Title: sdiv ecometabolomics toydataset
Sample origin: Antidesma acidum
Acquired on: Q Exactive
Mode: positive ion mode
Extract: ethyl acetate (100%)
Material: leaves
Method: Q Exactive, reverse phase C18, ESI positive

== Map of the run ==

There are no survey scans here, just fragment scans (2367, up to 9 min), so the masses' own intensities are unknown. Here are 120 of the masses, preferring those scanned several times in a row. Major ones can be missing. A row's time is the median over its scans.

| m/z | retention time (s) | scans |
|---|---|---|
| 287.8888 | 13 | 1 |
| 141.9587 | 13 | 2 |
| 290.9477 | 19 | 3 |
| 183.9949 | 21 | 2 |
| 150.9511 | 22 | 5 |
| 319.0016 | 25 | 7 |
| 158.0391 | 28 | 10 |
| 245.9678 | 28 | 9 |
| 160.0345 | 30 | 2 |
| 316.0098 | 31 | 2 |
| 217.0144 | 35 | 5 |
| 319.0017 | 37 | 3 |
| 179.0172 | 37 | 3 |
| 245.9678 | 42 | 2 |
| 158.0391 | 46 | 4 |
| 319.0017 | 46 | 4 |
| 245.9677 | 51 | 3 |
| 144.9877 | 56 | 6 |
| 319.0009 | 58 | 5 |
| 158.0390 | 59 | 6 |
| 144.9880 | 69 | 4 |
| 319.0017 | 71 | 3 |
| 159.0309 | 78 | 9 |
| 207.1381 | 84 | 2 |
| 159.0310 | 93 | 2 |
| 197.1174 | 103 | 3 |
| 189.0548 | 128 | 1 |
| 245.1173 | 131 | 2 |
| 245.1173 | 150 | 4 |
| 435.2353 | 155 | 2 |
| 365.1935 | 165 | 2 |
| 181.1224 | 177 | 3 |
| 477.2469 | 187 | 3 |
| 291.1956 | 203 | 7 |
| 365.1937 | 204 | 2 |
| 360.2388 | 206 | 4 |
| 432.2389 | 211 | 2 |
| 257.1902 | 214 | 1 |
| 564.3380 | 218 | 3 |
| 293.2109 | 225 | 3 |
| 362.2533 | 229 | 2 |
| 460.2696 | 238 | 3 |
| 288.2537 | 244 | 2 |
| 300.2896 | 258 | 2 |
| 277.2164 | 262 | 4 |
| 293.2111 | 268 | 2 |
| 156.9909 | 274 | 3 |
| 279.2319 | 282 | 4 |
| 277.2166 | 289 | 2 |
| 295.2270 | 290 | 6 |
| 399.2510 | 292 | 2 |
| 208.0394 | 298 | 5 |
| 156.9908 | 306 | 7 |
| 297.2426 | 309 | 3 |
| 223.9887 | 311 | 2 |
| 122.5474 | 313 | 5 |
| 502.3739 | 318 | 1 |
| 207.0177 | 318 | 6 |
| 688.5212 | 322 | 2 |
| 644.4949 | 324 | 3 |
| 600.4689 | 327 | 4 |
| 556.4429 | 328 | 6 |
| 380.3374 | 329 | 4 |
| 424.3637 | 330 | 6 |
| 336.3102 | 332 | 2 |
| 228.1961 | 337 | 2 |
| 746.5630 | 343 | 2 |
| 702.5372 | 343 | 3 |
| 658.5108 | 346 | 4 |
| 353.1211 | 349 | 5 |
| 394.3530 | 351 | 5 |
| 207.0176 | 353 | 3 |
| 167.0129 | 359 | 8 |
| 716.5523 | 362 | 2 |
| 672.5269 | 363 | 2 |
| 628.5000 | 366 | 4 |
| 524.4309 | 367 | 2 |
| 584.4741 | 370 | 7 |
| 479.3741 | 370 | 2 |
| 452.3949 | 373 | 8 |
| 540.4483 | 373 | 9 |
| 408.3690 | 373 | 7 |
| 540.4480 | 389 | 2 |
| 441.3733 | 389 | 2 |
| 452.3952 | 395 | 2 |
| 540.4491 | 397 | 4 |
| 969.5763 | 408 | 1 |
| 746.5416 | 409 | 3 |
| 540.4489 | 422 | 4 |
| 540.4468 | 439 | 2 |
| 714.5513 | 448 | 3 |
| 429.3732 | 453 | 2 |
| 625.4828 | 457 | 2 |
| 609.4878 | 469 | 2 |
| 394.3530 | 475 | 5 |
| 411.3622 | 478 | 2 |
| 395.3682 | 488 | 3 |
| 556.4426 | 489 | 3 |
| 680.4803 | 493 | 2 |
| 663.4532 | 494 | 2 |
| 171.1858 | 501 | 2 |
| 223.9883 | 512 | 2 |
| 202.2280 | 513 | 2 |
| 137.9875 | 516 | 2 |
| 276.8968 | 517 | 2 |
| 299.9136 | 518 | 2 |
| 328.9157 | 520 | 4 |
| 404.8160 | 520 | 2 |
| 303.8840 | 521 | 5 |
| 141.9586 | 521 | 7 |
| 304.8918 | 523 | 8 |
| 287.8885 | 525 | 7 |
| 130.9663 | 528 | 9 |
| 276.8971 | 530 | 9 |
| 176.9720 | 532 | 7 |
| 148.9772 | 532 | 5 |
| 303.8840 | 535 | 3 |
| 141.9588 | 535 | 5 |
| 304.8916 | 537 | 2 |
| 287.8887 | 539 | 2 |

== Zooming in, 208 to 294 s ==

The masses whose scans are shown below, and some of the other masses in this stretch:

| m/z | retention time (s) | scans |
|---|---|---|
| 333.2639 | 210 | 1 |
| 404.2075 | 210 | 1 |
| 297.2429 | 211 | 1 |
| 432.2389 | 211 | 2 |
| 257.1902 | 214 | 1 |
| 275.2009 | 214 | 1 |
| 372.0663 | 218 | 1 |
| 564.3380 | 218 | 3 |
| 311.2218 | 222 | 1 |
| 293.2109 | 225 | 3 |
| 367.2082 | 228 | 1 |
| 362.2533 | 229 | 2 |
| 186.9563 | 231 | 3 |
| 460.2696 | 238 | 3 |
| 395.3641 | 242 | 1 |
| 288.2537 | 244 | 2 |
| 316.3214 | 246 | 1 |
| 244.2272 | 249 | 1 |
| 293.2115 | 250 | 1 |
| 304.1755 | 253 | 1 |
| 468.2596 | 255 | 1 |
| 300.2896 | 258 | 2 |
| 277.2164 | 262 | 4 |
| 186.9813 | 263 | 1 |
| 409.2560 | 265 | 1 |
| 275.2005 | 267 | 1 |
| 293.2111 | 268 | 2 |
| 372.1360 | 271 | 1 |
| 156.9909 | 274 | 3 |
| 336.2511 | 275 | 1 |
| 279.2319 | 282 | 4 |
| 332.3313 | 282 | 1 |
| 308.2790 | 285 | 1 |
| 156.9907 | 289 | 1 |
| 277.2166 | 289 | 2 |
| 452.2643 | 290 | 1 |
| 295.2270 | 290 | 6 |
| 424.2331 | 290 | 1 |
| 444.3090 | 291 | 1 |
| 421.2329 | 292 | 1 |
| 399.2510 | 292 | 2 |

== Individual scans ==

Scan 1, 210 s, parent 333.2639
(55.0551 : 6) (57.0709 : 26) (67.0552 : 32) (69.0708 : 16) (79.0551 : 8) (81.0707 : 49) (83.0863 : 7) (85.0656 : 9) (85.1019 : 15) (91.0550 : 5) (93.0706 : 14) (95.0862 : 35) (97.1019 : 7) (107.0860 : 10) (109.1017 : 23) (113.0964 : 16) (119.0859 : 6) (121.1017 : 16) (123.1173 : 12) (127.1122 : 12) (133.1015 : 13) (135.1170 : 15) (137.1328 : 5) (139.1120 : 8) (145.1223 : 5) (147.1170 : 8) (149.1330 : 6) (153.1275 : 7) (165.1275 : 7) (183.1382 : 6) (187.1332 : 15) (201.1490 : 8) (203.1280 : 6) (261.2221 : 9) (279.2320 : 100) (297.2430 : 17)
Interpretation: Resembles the [M+H]+ spectrum of FA 18:1;O2 (m/z 315.2530); the precursor differs by +H2O. That gives C18H37O5+. The scaffold is a hypothesis.
Fragment ions: 55.0551: C4H7+ | 57.0709: C4H9+ | 67.0552: C5H7+ | 69.0708: C5H9+ | 79.0551: C6H7+ | 81.0707: C6H9+ | 83.0863: C6H11+ | 85.0656: C5H9O+ | 85.1019: C6H13+ | 91.0550: C7H7+ | 93.0706: C7H9+ | 95.0862: C7H11+ | 97.1019: C7H13+ | 107.0860: C8H11+ | 109.1017: C8H13+ | 113.0964: C7H13O+ | 119.0859: C9H11+ | 121.1017: C9H13+ | 123.1173: C9H15+ | 127.1122: C8H15O+ | 133.1015: C10H13+ | 135.1170: C10H15+ | 137.1328: C10H17+ | 139.1120: C9H15O+ | 147.1170: C11H15+ | 149.1330: C11H17+ | 153.1275: C10H17O+ | 165.1275: C11H17O+ | 183.1382: C11H19O2+ | 187.1332: C10H19O3+ | 261.2221: C18H29O+ | 279.2320: C18H31O2+ (3 H2O lost) | 297.2430: C18H33O3+ (2 H2O lost)

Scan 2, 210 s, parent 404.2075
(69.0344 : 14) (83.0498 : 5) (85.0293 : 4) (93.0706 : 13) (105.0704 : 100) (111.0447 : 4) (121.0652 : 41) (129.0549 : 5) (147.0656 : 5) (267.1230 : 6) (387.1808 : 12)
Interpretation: C22H30NO6+; most likely C22H26O6 as [M+NH4]+. No structure assigned. Estimated probability 0.97.
Fragment ions: 69.0344: C4H5O+ | 83.0498: C5H7O+ | 85.0293: C4H5O2+ | 93.0706: C7H9+ | 105.0704: C8H9+ | 111.0447: C6H7O2+ | 121.0652: C8H9O+ | 129.0549: C6H9O3+ | 147.0656: C6H11O4+ | 267.1230: C14H19O5+ | 387.1808: C22H27O6+ (NH3 lost)
Chance of each structure for C22H26O6 [M+NH4]+: Cc1ccc(C2OC3COC(c4ccc(C)cc4)OC3C(C(O)CO)O2)cc1 0.47 | Cc1ccc(C2OCC(C(O)C(O)C3COC(c4ccc(C)cc4)O3)O2)cc1 0.09 | Cc1ccccc1C1OC2COC(c3ccccc3C)OC2C(C(O)CO)O1 0.04 | Cc1ccc(C2OCC(C3OC(c4ccc(C)cc4)OC3C(O)CO)O2)cc1 0.03 | not listed 0.37

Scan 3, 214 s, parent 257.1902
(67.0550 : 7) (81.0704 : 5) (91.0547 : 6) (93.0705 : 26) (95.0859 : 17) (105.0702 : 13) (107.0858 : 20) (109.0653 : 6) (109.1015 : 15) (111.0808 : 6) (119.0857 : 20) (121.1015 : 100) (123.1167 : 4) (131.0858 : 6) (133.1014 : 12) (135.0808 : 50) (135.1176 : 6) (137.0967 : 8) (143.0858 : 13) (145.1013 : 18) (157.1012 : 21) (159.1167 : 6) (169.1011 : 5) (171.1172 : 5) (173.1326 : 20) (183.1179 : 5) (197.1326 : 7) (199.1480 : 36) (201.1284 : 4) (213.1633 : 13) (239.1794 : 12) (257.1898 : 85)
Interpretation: The ion is C18H25O+. Estimated probability 1.00. Class: Prenol lipids.
Fragment ions: 67.0550: C5H7+ | 81.0704: C6H9+ | 91.0547: C7H7+ | 93.0705: C7H9+ | 95.0859: C7H11+ | 105.0702: C8H9+ | 107.0858: C8H11+ | 109.0653: C7H9O+ | 109.1015: C8H13+ | 111.0808: C7H11O+ | 119.0857: C9H11+ | 121.1015: C9H13+ | 123.1167: C9H15+ | 131.0858: C10H11+ | 133.1014: C10H13+ | 135.0808: C9H11O+ | 135.1176: C10H15+ | 137.0967: C9H13O+ | 143.0858: C11H11+ | 145.1013: C11H13+ | 157.1012: C12H13+ | 159.1167: C12H15+ (C6H10O lost) | 169.1011: C13H13+ (C5H12O lost) | 171.1172: C13H15+ (C5H10O lost) | 173.1326: C13H17+ (C5H8O lost) | 183.1179: C14H15+ (C4H10O lost) | 197.1326: C15H17+ (C3H8O lost) | 199.1480: C15H19+ (C3H6O lost) | 201.1284: C14H17O+ (C4H8 lost) | 239.1794: C18H23+ (H2O lost) | 257.1898: C18H25O+ precursor

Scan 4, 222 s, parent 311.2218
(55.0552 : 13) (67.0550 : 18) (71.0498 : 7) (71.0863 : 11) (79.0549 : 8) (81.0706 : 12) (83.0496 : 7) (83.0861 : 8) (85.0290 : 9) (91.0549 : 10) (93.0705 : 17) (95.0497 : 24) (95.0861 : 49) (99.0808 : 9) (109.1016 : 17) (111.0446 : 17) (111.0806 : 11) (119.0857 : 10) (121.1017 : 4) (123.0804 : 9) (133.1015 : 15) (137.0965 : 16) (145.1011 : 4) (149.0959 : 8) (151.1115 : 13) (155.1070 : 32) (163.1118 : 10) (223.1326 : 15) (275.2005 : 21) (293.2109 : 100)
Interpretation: The ion is C18H31O4+. Estimated probability 1.00.
Fragment ions: 55.0552: C4H7+ | 67.0550: C5H7+ | 71.0498: C4H7O+ | 71.0863: C5H11+ | 79.0549: C6H7+ | 81.0706: C6H9+ | 83.0496: C5H7O+ | 83.0861: C6H11+ | 85.0290: C4H5O2+ | 91.0549: C7H7+ | 93.0705: C7H9+ | 95.0497: C6H7O+ | 95.0861: C7H11+ | 99.0808: C6H11O+ | 109.1016: C8H13+ | 111.0446: C6H7O2+ | 111.0806: C7H11O+ | 119.0857: C9H11+ | 121.1017: C9H13+ | 123.0804: C8H11O+ | 133.1015: C10H13+ | 137.0965: C9H13O+ | 145.1011: C11H13+ | 149.0959: C10H13O+ | 151.1115: C10H15O+ | 155.1070: C9H15O2+ | 163.1118: C11H15O+ | 223.1326: C13H19O3+ (C5H12O lost) | 275.2005: C18H27O2+ (2 H2O lost) | 293.2109: C18H29O3+ (H2O lost)

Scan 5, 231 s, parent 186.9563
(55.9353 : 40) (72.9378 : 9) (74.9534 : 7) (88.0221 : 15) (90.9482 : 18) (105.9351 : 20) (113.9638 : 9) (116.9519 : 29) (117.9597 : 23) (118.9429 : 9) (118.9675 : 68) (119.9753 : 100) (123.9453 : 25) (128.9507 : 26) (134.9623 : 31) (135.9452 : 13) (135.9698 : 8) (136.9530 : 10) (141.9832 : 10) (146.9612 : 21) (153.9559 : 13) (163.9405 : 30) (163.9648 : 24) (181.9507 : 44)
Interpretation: Reads as inorganic or metal-containing ion. Estimated probability 0.80.

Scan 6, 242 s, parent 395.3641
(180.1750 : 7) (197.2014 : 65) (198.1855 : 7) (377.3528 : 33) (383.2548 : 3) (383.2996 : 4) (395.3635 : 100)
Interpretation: Tentative composition C24H47N2O2+. Estimated probability 0.78.
Fragment ions: 180.1750: C12H22N+ | 197.2014: C12H25N2+ | 198.1855: C12H24NO+ | 377.3528: C24H45N2O+ (H2O lost) | 395.3635: C24H47N2O2+ precursor

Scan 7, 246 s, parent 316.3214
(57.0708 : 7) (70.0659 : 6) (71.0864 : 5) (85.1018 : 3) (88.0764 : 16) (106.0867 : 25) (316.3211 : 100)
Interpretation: The ion is C19H42NO2+. Estimated probability 1.00.
Fragment ions: 57.0708: C4H9+ | 71.0864: C5H11+ | 85.1018: C6H13+ | 316.3211: C19H42NO2+ precursor

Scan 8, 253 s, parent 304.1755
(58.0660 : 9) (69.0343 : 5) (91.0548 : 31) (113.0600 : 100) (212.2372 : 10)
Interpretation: [M+NH4]+ of C14H22O6, probably C=C(C)C(=O)OCCOCCOCCOC(=O)C(=C)C. Estimated probability 0.75. Class: Carboxylic acids and derivatives.
Fragment ions: 69.0343: C4H5O+ (piece *C(=O)C(=C)C) | 91.0548: C7H7+ | 113.0600: C6H9O2+ (piece *CCOC(=O)C(=C)C)
Chance of each structure for C14H22O6 [M+NH4]+: C=C(C)C(=O)OCCOCCOCCOC(=O)C(=C)C 0.75 | not listed 0.25

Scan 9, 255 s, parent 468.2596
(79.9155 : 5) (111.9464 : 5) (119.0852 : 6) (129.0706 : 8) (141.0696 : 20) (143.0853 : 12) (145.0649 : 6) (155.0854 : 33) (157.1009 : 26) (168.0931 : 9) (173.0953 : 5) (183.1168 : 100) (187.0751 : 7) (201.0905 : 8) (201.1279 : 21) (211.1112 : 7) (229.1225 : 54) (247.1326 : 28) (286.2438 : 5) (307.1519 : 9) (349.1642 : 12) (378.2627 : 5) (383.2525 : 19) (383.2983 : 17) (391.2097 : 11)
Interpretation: Level 3: related to the [M+NH4]+ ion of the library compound, C=C1C(=O)OC2CC(COC(=O)C(C)C)=C(C(C)CCCOC(C)=O)C(OC(C)=O)C12, with +CH2 (+14.0157 Da). Formula C24H34O8, [M+NH4]+. The formula is firmer than the structure.
Fragment ions: 119.0852: C9H11+ | 129.0706: C10H9+ | 141.0696: C11H9+ | 143.0853: C11H11+ | 145.0649: C10H9O+ | 155.0854: C12H11+ | 157.1009: C12H13+ | 183.1168: C14H15+ | 187.0751: C12H11O2+ | 201.1279: C14H17O+ | 229.1225: C15H17O2+ | 247.1326: C15H19O3+

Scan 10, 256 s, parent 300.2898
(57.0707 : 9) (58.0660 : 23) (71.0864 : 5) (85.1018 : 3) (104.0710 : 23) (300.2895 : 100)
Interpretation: The ion is C18H38NO2+. Estimated probability 1.00.
Fragment ions: 57.0707: C4H9+ | 58.0660: C3H8N+ | 71.0864: C5H11+ | 85.1018: C6H13+ | 104.0710: C4H10NO2+ | 300.2895: C18H38NO2+ precursor
Chance of each structure: laurcetium, CCCCCCCCCCCC[N+](C)(C)CC(=O)OCC as [M]+ 0.06 | carboxymethyl-dimethyl-tetradecylazanium, CCCCCCCCCCCCCC[N+](C)(C)CC(=O)O as [M+H]+ 0.04 | not listed 0.90

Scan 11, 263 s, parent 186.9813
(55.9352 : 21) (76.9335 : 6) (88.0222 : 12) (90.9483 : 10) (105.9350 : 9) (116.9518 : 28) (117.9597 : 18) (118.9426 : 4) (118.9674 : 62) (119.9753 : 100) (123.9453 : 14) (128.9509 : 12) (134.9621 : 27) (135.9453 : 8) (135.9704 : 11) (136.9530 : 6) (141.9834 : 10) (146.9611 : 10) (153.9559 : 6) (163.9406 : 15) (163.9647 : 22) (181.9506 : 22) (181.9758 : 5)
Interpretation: Reads as inorganic or metal-containing ion. Estimated probability 0.80.

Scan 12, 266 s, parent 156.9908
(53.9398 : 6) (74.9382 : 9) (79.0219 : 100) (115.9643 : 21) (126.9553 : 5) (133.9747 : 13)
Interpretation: Reads as inorganic or metal-containing ion. Estimated probability 0.80.

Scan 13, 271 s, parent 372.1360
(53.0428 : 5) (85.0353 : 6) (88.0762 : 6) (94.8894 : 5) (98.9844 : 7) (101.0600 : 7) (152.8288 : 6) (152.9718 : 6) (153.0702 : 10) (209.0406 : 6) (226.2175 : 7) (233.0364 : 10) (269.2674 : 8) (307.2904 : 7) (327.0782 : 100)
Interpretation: Tentative composition C20H23NO4P+. Estimated probability 0.50.
Fragment ions: 88.0762: C4H10NO+ | 98.9844: H4O4P+ | 153.0702: C12H9+ | 233.0364: C12H10O3P+ | 327.0782: C18H16O4P+ (C2H7N lost)

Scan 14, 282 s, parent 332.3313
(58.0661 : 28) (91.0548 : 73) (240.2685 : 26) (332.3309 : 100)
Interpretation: [M]+ of C23H42N: Benzyl-dimethyl-tetradecylammonium, CCCCCCCCCCCCCC[N+](C)(C)Cc1ccccc1, or an isomer much like it. Estimated probability 0.97. Class: Benzene and substituted derivatives.
Fragment ions: 58.0661: C3H8N+ | 91.0548: C7H7+ | 240.2685: C16H34N+ (C7H8 lost) | 332.3309: C23H42N+ precursor

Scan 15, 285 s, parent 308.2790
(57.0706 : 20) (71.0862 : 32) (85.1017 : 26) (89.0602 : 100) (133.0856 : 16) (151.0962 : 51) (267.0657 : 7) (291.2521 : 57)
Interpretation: C16H38NO4+; most likely C16H34O4 as [M+NH4]+. No structure assigned. Estimated probability 0.96. Class: Organooxygen compounds.
Fragment ions: 57.0706: C4H9+ | 71.0862: C5H11+ | 85.1017: C6H13+ | 151.0962: C6H15O4+
Chance of each structure for C16H34O4 [M+NH4]+: 2-[2-(2-decoxyethoxy)ethoxy]ethanol, CCCCCCCCCCOCCOCCOCCO 0.49 | 2-[2-[2-(8-methylnonoxy)ethoxy]ethoxy]ethanol, CC(C)CCCCCCCOCCOCCOCCO 0.14 | 2-[2-[2-(3-methylnonoxy)ethoxy]ethoxy]ethanol, CCCCCCC(C)CCOCCOCCOCCO 0.06 | 2-[2-[2-(7-methylnonoxy)ethoxy]ethoxy]ethanol, CCC(C)CCCCCCOCCOCCOCCO 0.04 | not listed 0.27

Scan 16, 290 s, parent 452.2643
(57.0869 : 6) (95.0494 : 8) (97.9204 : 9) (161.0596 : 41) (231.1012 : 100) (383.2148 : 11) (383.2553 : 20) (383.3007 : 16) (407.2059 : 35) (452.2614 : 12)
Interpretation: Precursor loses C2H7N to 407.2059.

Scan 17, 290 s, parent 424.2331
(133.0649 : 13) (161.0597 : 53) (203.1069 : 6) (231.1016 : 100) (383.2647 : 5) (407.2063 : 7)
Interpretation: [M+NH4]+ of C22H30O7; best candidate, uncertain: CC(C)C(=O)OCc1ccc(C2(COC(=O)C(C)C)CO2)c(OC(=O)C(C)C)c1. Estimated probability 0.59. Class: Phenol esters.
Fragment ions: 133.0649: C9H9O+ | 161.0597: C10H9O2+ | 203.1069: C13H15O2+ | 231.1016: C14H15O3+ | 407.2063: C22H31O7+ (NH3 lost)
Chance of each structure for C22H30O7 [M+NH4]+: CC(C)C(=O)OCc1ccc(C2(COC(=O)C(C)C)CO2)c(OC(=O)C(C)C)c1 0.59 | not listed 0.41

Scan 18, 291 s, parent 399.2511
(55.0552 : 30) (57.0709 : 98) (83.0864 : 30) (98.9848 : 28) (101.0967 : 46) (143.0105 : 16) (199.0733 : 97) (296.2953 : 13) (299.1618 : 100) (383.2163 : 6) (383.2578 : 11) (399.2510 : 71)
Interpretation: Neutral formula C18H39O7P ([M+H]+); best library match Tri(butoxyethyl)phosphate, SMILES CCCCOCCOP(=O)(OCCOCCCC)OCCOCCCC. Class: Organic acids and derivatives > Organic phosphoric acids and derivatives.
Fragment ions: 55.0552: C4H7+ | 57.0709: C4H9+ | 83.0864: C6H11+ | 98.9848: H4O4P+ | 101.0967: C6H13O+ | 143.0105: C2H8O5P+ | 199.0733: C6H16O5P+ | 299.1618: C12H28O6P+ | 399.2510: C18H40O7P+ precursor

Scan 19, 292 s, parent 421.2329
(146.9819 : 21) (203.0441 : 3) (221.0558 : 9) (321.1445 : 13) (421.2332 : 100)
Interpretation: Appears at about the same time as scan 18, and the two masses fit one molecule, C18H39O7P, as [M+H]+ there and [M+Na]+ here. The ion is then C18H39NaO7P+.
Fragment ions: 146.9819: C2H5NaO4P+ | 203.0441: C6H13NaO4P+ | 221.0558: C6H15NaO5P+ | 321.1445: C12H27NaO6P+ | 421.2332: C18H39NaO7P+ precursor
Chance of each structure for C18H39O7P [M+Na]+: Tri(butoxyethyl)phosphate, CCCCOCCOP(=O)(OCCOCCCC)OCCOCCCC 0.17 | not listed 0.83

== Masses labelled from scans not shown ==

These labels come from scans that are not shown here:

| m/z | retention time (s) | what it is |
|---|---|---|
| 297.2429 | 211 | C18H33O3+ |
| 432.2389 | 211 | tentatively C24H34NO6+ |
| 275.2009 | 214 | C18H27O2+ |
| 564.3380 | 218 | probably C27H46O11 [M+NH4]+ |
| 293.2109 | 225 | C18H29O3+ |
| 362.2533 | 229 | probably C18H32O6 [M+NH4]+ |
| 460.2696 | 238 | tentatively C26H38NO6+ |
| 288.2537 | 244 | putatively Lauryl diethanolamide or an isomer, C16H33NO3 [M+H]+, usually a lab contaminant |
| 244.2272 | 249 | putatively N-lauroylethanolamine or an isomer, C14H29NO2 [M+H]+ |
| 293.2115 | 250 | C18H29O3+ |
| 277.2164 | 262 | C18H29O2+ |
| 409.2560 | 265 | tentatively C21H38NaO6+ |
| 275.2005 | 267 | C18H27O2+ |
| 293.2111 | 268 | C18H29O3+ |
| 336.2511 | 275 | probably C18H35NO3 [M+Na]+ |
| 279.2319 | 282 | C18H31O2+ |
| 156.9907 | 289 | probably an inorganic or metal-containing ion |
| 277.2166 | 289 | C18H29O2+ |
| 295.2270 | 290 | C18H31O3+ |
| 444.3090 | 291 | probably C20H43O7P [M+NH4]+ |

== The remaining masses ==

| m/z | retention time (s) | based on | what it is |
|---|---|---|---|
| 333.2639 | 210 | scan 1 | C18H37O5+ |
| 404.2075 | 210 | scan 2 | probably C22H26O6 [M+NH4]+ |
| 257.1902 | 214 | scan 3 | C18H25O+ |
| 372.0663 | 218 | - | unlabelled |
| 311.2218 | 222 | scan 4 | C18H31O4+ |
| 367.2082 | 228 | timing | probably [M+Na]+ of the molecule that gives 362.2533 (C18H32O6) |
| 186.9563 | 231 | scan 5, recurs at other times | probably an inorganic or metal-containing ion (perhaps background, or a peak's tail) |
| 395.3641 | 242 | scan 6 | tentatively C24H47N2O2+ |
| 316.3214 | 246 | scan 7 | C19H42NO2+ |
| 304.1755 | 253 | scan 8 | likely C=C(C)C(=O)OCCOCCOCCOC(=O)C(=C)C, C14H22O6 [M+NH4]+, usually a lab contaminant |
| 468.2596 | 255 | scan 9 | probably C24H34O8 [M+NH4]+ |
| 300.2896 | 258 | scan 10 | C18H38NO2+ |
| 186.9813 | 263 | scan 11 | probably an inorganic or metal-containing ion |
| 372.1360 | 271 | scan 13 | tentatively C20H23NO4P+ |
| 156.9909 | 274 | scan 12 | probably an inorganic or metal-containing ion |
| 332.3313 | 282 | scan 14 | Benzyl-dimethyl-tetradecylammonium or an isomer, C23H42N [M]+, usually a lab contaminant |
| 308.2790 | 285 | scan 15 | probably C16H34O4 [M+NH4]+ |
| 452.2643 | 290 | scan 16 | unlabelled |
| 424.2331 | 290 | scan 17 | tentatively CC(C)C(=O)OCc1ccc(C2(COC(=O)C(C)C)CO2)c(OC(=O)C(C)C)c1, C22H30O7 [M+NH4]+ |
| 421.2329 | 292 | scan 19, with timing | probably [M+Na]+ of the molecule that gives 399.2510 (putatively Tri(butoxyethyl)phosphate), usually a lab contaminant |
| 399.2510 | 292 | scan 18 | putatively Tri(butoxyethyl)phosphate, C18H39O7P [M+H]+, usually a lab contaminant |

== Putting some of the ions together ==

- At 229 s, 2 masses probably come from one molecule, C18H32O6: 362.2533 [M+NH4]+ and 367.2082 [M+Na]+.
- At 292 s, 2 masses probably come from one molecule, putatively Tri(butoxyethyl)phosphate (C18H39O7P), usually a lab contaminant: 399.2510 [M+H]+ and 421.2329 [M+Na]+.